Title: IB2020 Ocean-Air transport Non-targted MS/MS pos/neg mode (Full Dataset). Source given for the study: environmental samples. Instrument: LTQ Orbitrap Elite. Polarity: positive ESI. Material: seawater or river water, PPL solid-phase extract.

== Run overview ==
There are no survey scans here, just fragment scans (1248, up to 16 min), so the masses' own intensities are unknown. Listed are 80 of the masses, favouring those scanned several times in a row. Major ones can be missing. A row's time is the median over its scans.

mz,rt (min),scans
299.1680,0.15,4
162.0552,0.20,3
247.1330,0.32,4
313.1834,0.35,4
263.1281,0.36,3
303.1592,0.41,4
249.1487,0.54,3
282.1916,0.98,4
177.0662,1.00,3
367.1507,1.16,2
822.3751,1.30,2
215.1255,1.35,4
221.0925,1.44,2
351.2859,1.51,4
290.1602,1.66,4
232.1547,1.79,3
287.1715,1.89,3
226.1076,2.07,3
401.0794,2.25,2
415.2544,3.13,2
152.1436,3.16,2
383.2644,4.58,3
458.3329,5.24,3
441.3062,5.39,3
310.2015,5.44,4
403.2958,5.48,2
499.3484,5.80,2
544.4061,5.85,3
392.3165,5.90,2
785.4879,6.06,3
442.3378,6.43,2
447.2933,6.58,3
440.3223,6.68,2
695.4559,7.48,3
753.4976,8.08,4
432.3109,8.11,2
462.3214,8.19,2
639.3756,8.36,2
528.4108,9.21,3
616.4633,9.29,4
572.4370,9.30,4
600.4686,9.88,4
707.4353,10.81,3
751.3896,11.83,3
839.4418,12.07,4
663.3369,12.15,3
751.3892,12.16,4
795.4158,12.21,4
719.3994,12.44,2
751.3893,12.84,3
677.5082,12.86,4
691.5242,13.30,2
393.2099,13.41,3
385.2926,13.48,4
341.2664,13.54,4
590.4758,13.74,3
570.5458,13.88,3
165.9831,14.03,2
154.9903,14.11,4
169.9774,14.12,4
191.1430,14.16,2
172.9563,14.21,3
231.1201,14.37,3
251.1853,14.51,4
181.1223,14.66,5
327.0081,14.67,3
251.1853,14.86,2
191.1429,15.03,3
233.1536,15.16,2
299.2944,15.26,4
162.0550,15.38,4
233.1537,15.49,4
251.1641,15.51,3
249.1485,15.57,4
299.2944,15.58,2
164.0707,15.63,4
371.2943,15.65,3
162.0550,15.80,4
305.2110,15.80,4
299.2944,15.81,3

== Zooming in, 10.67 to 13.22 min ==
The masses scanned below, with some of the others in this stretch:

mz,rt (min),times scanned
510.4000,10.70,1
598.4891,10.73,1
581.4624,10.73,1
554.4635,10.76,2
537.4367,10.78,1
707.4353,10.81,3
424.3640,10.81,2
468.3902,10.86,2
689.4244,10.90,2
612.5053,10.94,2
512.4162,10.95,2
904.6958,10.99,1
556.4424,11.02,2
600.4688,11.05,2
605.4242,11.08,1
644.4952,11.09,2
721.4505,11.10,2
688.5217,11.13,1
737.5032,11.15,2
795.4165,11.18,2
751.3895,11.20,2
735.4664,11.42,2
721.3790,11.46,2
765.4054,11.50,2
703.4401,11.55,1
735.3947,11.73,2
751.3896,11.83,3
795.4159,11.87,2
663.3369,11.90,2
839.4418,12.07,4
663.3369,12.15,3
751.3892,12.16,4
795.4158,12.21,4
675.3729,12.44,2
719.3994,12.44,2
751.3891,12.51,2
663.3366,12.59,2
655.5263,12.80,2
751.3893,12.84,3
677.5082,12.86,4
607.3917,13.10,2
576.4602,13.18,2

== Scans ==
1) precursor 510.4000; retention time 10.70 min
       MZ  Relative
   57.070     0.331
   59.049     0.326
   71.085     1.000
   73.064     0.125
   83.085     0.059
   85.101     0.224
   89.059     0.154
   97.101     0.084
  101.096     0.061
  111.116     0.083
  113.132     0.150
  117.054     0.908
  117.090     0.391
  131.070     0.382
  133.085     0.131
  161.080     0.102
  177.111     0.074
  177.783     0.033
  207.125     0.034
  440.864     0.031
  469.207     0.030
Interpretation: Likely formula C26H52O8 ([M+NH4]+, ion C26H56NO8+). Estimated probability 0.97.
Ranked candidates for C26H52O8 [M+NH4]+: CCCCCCCCCCCCCOCCOCCOCCOCCOCCOCC(=O)OC 0.44; CCCCCCCCCCCCCOCCOCCOCCOCCOCCOCCC(=O)O 0.05; something else 0.51

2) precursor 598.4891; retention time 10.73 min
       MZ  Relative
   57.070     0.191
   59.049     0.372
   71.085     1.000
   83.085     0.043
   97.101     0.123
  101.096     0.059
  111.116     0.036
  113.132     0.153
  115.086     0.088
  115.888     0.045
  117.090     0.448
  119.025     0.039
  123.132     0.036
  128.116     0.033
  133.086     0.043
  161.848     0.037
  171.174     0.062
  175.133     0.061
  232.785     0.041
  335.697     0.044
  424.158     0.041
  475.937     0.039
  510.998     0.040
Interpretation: Likely formula C31H64O9 ([M+NH4]+, ion C31H68NO9+). Estimated probability 0.88. Class: Organooxygen compounds.

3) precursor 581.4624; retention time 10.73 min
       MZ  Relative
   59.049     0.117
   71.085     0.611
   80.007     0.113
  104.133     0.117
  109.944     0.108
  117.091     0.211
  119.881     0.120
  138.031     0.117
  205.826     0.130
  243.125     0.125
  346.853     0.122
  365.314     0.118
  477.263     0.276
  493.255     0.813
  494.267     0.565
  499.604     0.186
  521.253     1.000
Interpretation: Best ion formula, uncertain: C31H65O9+. This ion alone may not settle the call.

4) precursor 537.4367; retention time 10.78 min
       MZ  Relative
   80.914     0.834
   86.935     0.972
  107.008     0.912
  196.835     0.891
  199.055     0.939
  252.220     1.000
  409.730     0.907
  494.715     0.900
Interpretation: Best ion formula, uncertain: C29H61O8+. This scan alone may not settle the call.

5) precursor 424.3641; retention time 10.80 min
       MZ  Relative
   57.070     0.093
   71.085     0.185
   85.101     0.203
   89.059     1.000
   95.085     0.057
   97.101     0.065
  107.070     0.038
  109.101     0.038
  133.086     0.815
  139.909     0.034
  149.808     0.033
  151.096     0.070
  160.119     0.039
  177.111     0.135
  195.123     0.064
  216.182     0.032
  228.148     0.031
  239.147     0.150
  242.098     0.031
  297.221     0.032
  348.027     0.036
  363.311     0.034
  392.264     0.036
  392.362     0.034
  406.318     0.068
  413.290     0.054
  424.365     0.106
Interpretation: Tentatively Laureth-5, CCCCCCCCCCCCOCCOCCOCCOCCOCCO or a related isomer (C22H46O6, [M+NH4]+). Estimated probability 0.66. Class: Organooxygen compounds.

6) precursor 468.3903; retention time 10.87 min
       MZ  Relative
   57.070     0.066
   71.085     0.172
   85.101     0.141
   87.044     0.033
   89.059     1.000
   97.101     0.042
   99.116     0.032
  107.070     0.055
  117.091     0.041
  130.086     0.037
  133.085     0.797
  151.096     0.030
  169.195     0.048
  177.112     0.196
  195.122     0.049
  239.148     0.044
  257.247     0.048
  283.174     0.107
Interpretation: Tentatively Hexaethylene glycol monododecyl ether, CCCCCCCCCCCCOCCOCCOCCOCCOCCOCCO or a related isomer (C24H50O7, [M+NH4]+). Estimated probability 0.56. Class: Organooxygen compounds.

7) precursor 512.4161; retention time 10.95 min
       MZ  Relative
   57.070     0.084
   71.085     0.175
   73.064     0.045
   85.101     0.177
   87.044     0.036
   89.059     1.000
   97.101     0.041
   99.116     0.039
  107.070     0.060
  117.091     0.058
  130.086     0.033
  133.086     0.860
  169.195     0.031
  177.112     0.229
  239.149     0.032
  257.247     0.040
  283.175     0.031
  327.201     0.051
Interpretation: Tentatively Dodecylheptaglycol, CCCCCCCCCCCCOCCOCCOCCOCCOCCOCCOCCO or a related isomer (C26H54O8, [M+NH4]+). Estimated probability 0.69. Class: Organooxygen compounds.

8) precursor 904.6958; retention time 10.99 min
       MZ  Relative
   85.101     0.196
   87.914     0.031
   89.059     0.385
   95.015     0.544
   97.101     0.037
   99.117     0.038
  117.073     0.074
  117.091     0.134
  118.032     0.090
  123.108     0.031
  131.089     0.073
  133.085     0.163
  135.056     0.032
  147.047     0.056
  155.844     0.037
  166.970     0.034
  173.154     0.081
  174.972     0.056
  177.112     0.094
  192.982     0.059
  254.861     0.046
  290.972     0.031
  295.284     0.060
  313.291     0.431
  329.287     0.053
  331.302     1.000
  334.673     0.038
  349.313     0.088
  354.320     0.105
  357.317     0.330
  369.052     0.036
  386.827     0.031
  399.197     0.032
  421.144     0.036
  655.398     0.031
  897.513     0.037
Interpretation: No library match. No formula scored well. Low-mass fragments fit 133.085 C6H13O3+, 117.091 C6H13O2+, 89.059 C4H9O2+, 85.101 C6H13+. Often a marker: 133.085 (polyethylene glycol unit), 89.059 (polyethylene glycol unit); isomers are possible.

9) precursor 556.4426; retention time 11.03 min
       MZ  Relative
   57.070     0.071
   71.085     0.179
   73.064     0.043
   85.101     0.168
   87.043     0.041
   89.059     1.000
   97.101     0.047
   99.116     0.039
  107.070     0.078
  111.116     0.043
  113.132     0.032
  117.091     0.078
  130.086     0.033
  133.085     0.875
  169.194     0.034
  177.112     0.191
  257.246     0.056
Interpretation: Tentatively Octaethylene glycol monododecyl ether, CCCCCCCCCCCCOCCOCCOCCOCCOCCOCCOCCOCCO or a related isomer (C28H58O9, [M+NH4]+). Estimated probability 0.56. Class: Organooxygen compounds.

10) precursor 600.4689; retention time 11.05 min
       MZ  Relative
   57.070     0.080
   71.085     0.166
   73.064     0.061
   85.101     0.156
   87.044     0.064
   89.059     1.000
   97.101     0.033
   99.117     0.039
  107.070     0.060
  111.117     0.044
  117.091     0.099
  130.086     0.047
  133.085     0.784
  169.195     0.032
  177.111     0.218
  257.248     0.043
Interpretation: [M+NH4]+, C30H62O10, CCCCCCCCCCCCOCCOCCOCCOCCOCCOCCOCCOCCOCCO, Polidocanol [level 2] The spectrum does not place double bonds or branches. Class: Organooxygen compounds.

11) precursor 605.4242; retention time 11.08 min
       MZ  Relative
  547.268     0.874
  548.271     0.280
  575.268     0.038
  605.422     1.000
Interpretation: Appears at about the same time as scan 10, and together they fit one molecule, C30H62O10, as [M+NH4]+ there and [M+Na]+ here. The ion is then C30H62NaO10+.

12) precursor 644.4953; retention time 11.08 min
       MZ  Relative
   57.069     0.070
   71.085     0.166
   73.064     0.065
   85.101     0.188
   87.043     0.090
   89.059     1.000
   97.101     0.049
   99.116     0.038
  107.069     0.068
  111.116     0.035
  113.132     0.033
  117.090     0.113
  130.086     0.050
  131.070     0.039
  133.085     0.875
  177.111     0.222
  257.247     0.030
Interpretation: Tentatively CCCCCCCCCCCCOCCOCCOCCOCCOCCOCCOCCOCCOCCOCCO or a related isomer (C32H66O11, [M+NH4]+). Estimated probability 0.52. Class: Organooxygen compounds.

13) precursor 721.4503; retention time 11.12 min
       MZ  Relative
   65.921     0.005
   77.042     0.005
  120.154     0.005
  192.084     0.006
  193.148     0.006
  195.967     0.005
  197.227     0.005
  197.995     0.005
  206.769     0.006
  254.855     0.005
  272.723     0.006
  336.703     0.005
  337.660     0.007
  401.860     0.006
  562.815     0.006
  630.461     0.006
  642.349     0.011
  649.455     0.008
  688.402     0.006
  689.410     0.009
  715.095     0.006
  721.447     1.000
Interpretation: Ion formula C38H66NaO11+; adduct and structure open. This scan alone may not settle the call.

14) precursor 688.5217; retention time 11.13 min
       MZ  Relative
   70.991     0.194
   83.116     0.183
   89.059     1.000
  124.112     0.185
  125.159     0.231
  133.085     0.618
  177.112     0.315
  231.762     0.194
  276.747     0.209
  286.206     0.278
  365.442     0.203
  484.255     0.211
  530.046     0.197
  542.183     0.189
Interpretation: Likely formula C34H70O12 ([M+NH4]+, ion C34H74NO12+). Estimated probability 0.86. Class: Organooxygen compounds.
Ranked candidates for C34H70O12 [M+NH4]+: CCCCCCCCCCCCOCCOCCOCCOCCOCCOCCOCCOCCOCCOCCOCCO 0.44; CCCCCCCOCCOCCOCCOCCOCCOCCOCCOCCOCCOCCOCCOCCCCC 0.10; CCCCCCOCCOCCOCCOCCOCCOCCOCCOCCOCCOCCOCCOCCCCCC 0.08; CCCCCCCCOCCOCCOCCOCCOCCOCCOCCOCCOCCOCCOCCOCCCC 0.06; CCCCCCCCCOCCOCCOCCOCCOCCOCCOCCOCCOCCOCCOCCOCCC 0.05; something else 0.27

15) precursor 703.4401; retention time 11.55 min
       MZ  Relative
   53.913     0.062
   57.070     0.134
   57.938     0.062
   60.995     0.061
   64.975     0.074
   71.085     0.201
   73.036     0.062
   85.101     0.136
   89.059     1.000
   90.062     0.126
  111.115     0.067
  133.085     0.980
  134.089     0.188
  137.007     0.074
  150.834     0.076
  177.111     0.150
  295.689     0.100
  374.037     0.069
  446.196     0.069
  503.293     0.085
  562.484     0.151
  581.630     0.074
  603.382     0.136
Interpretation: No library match. No formula scored well. Low-mass fragments fit 133.085 C6H13O3+, 89.059 C4H9O2+, 85.101 C6H13+, 71.085 C5H11+, 57.070 C4H9+. Often a marker: 133.085 (polyethylene glycol unit), 89.059 (polyethylene glycol unit); isomers are possible.

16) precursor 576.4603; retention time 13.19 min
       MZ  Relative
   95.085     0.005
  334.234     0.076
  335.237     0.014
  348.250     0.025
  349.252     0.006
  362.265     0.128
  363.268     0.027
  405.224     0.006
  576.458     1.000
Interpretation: Likely formula C33H63NO5 ([M+Na]+, ion C33H63NNaO5+). Estimated probability 0.96. Class: Carboxylic acids and derivatives.
Ranked candidates for C33H63NO5 [M+Na]+: NAGly 15:0/16:0, CCCCCCCCCCCCCCC(=O)OC(CCCCCCCC)CCCCCCC(=O)NCC(=O)O 0.19; Topostin B-553, CCCCCCCCCCCCCC(CC(=O)NCC(=O)O)OC(=O)CCCCCCCCCCCC(C)C 0.06; CC(C)CCCCCCCCCCCC(=O)OC(CCCCCCCCCCC(C)C)CC(=O)NCC(=O)O 0.03; something else 0.72

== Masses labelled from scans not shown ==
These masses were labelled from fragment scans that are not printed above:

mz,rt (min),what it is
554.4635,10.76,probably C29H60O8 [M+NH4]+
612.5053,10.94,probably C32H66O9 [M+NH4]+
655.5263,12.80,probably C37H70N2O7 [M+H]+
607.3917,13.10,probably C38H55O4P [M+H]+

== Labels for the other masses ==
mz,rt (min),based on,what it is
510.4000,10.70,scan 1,probably C26H52O8 [M+NH4]+
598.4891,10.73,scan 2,probably C31H64O9 [M+NH4]+
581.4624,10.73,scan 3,tentatively C31H65O9+
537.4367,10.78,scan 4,tentatively C29H61O8+
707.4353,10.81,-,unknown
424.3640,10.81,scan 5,"tentatively Laureth-5 or an isomer, C22H46O6 [M+NH4]+, usually a lab contaminant"
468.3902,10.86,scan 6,"tentatively Hexaethylene glycol monododecyl ether or an isomer, C24H50O7 [M+NH4]+, usually a lab contaminant"
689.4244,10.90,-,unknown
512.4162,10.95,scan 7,"tentatively Dodecylheptaglycol or an isomer, C26H54O8 [M+NH4]+, usually a lab contaminant"
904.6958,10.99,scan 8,unknown
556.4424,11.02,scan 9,"tentatively Octaethylene glycol monododecyl ether or an isomer, C28H58O9 [M+NH4]+, usually a lab contaminant"
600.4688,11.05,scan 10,"putatively Polidocanol or an isomer, C30H62O10 [M+NH4]+, usually a lab contaminant"
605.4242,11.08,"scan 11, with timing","probably [M+Na]+ of the molecule that gives 600.4688 (putatively Polidocanol or an isomer), usually a lab contaminant"
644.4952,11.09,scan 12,"tentatively CCCCCCCCCCCCOCCOCCOCCOCCOCCOCCOCCOCCOCCOCCO or an isomer, C32H66O11 [M+NH4]+, usually a lab contaminant"
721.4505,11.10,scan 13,probably C38H66NaO11+
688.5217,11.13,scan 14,"probably C34H70O12 [M+NH4]+, in a PEG-type series, so probably a contaminant"
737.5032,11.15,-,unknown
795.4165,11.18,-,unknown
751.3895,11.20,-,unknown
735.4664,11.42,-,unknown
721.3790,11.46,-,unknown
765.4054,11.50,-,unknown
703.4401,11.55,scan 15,unknown
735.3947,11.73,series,"likely an ethoxylated polymer, one of a series with steps of C2H4O"
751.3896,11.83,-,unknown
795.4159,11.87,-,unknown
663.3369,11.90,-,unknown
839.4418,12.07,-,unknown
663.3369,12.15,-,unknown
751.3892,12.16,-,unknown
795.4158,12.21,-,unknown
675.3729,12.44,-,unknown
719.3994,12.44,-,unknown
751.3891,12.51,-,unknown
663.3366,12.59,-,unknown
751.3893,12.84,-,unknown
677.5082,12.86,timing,probably [M+Na]+ of the molecule that gives 655.5263 (C37H70N2O7)
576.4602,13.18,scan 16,probably C33H63NO5 [M+Na]+

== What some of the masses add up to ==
- At 11.05 min, 2 masses probably come from one molecule, putatively Polidocanol or an isomer (C30H62O10), usually a lab contaminant: 600.4688 [M+NH4]+ and 605.4242 [M+Na]+.
- At 12.80 min, 2 masses probably come from one molecule, C37H70N2O7: 655.5263 [M+H]+ and 677.5082 [M+Na]+.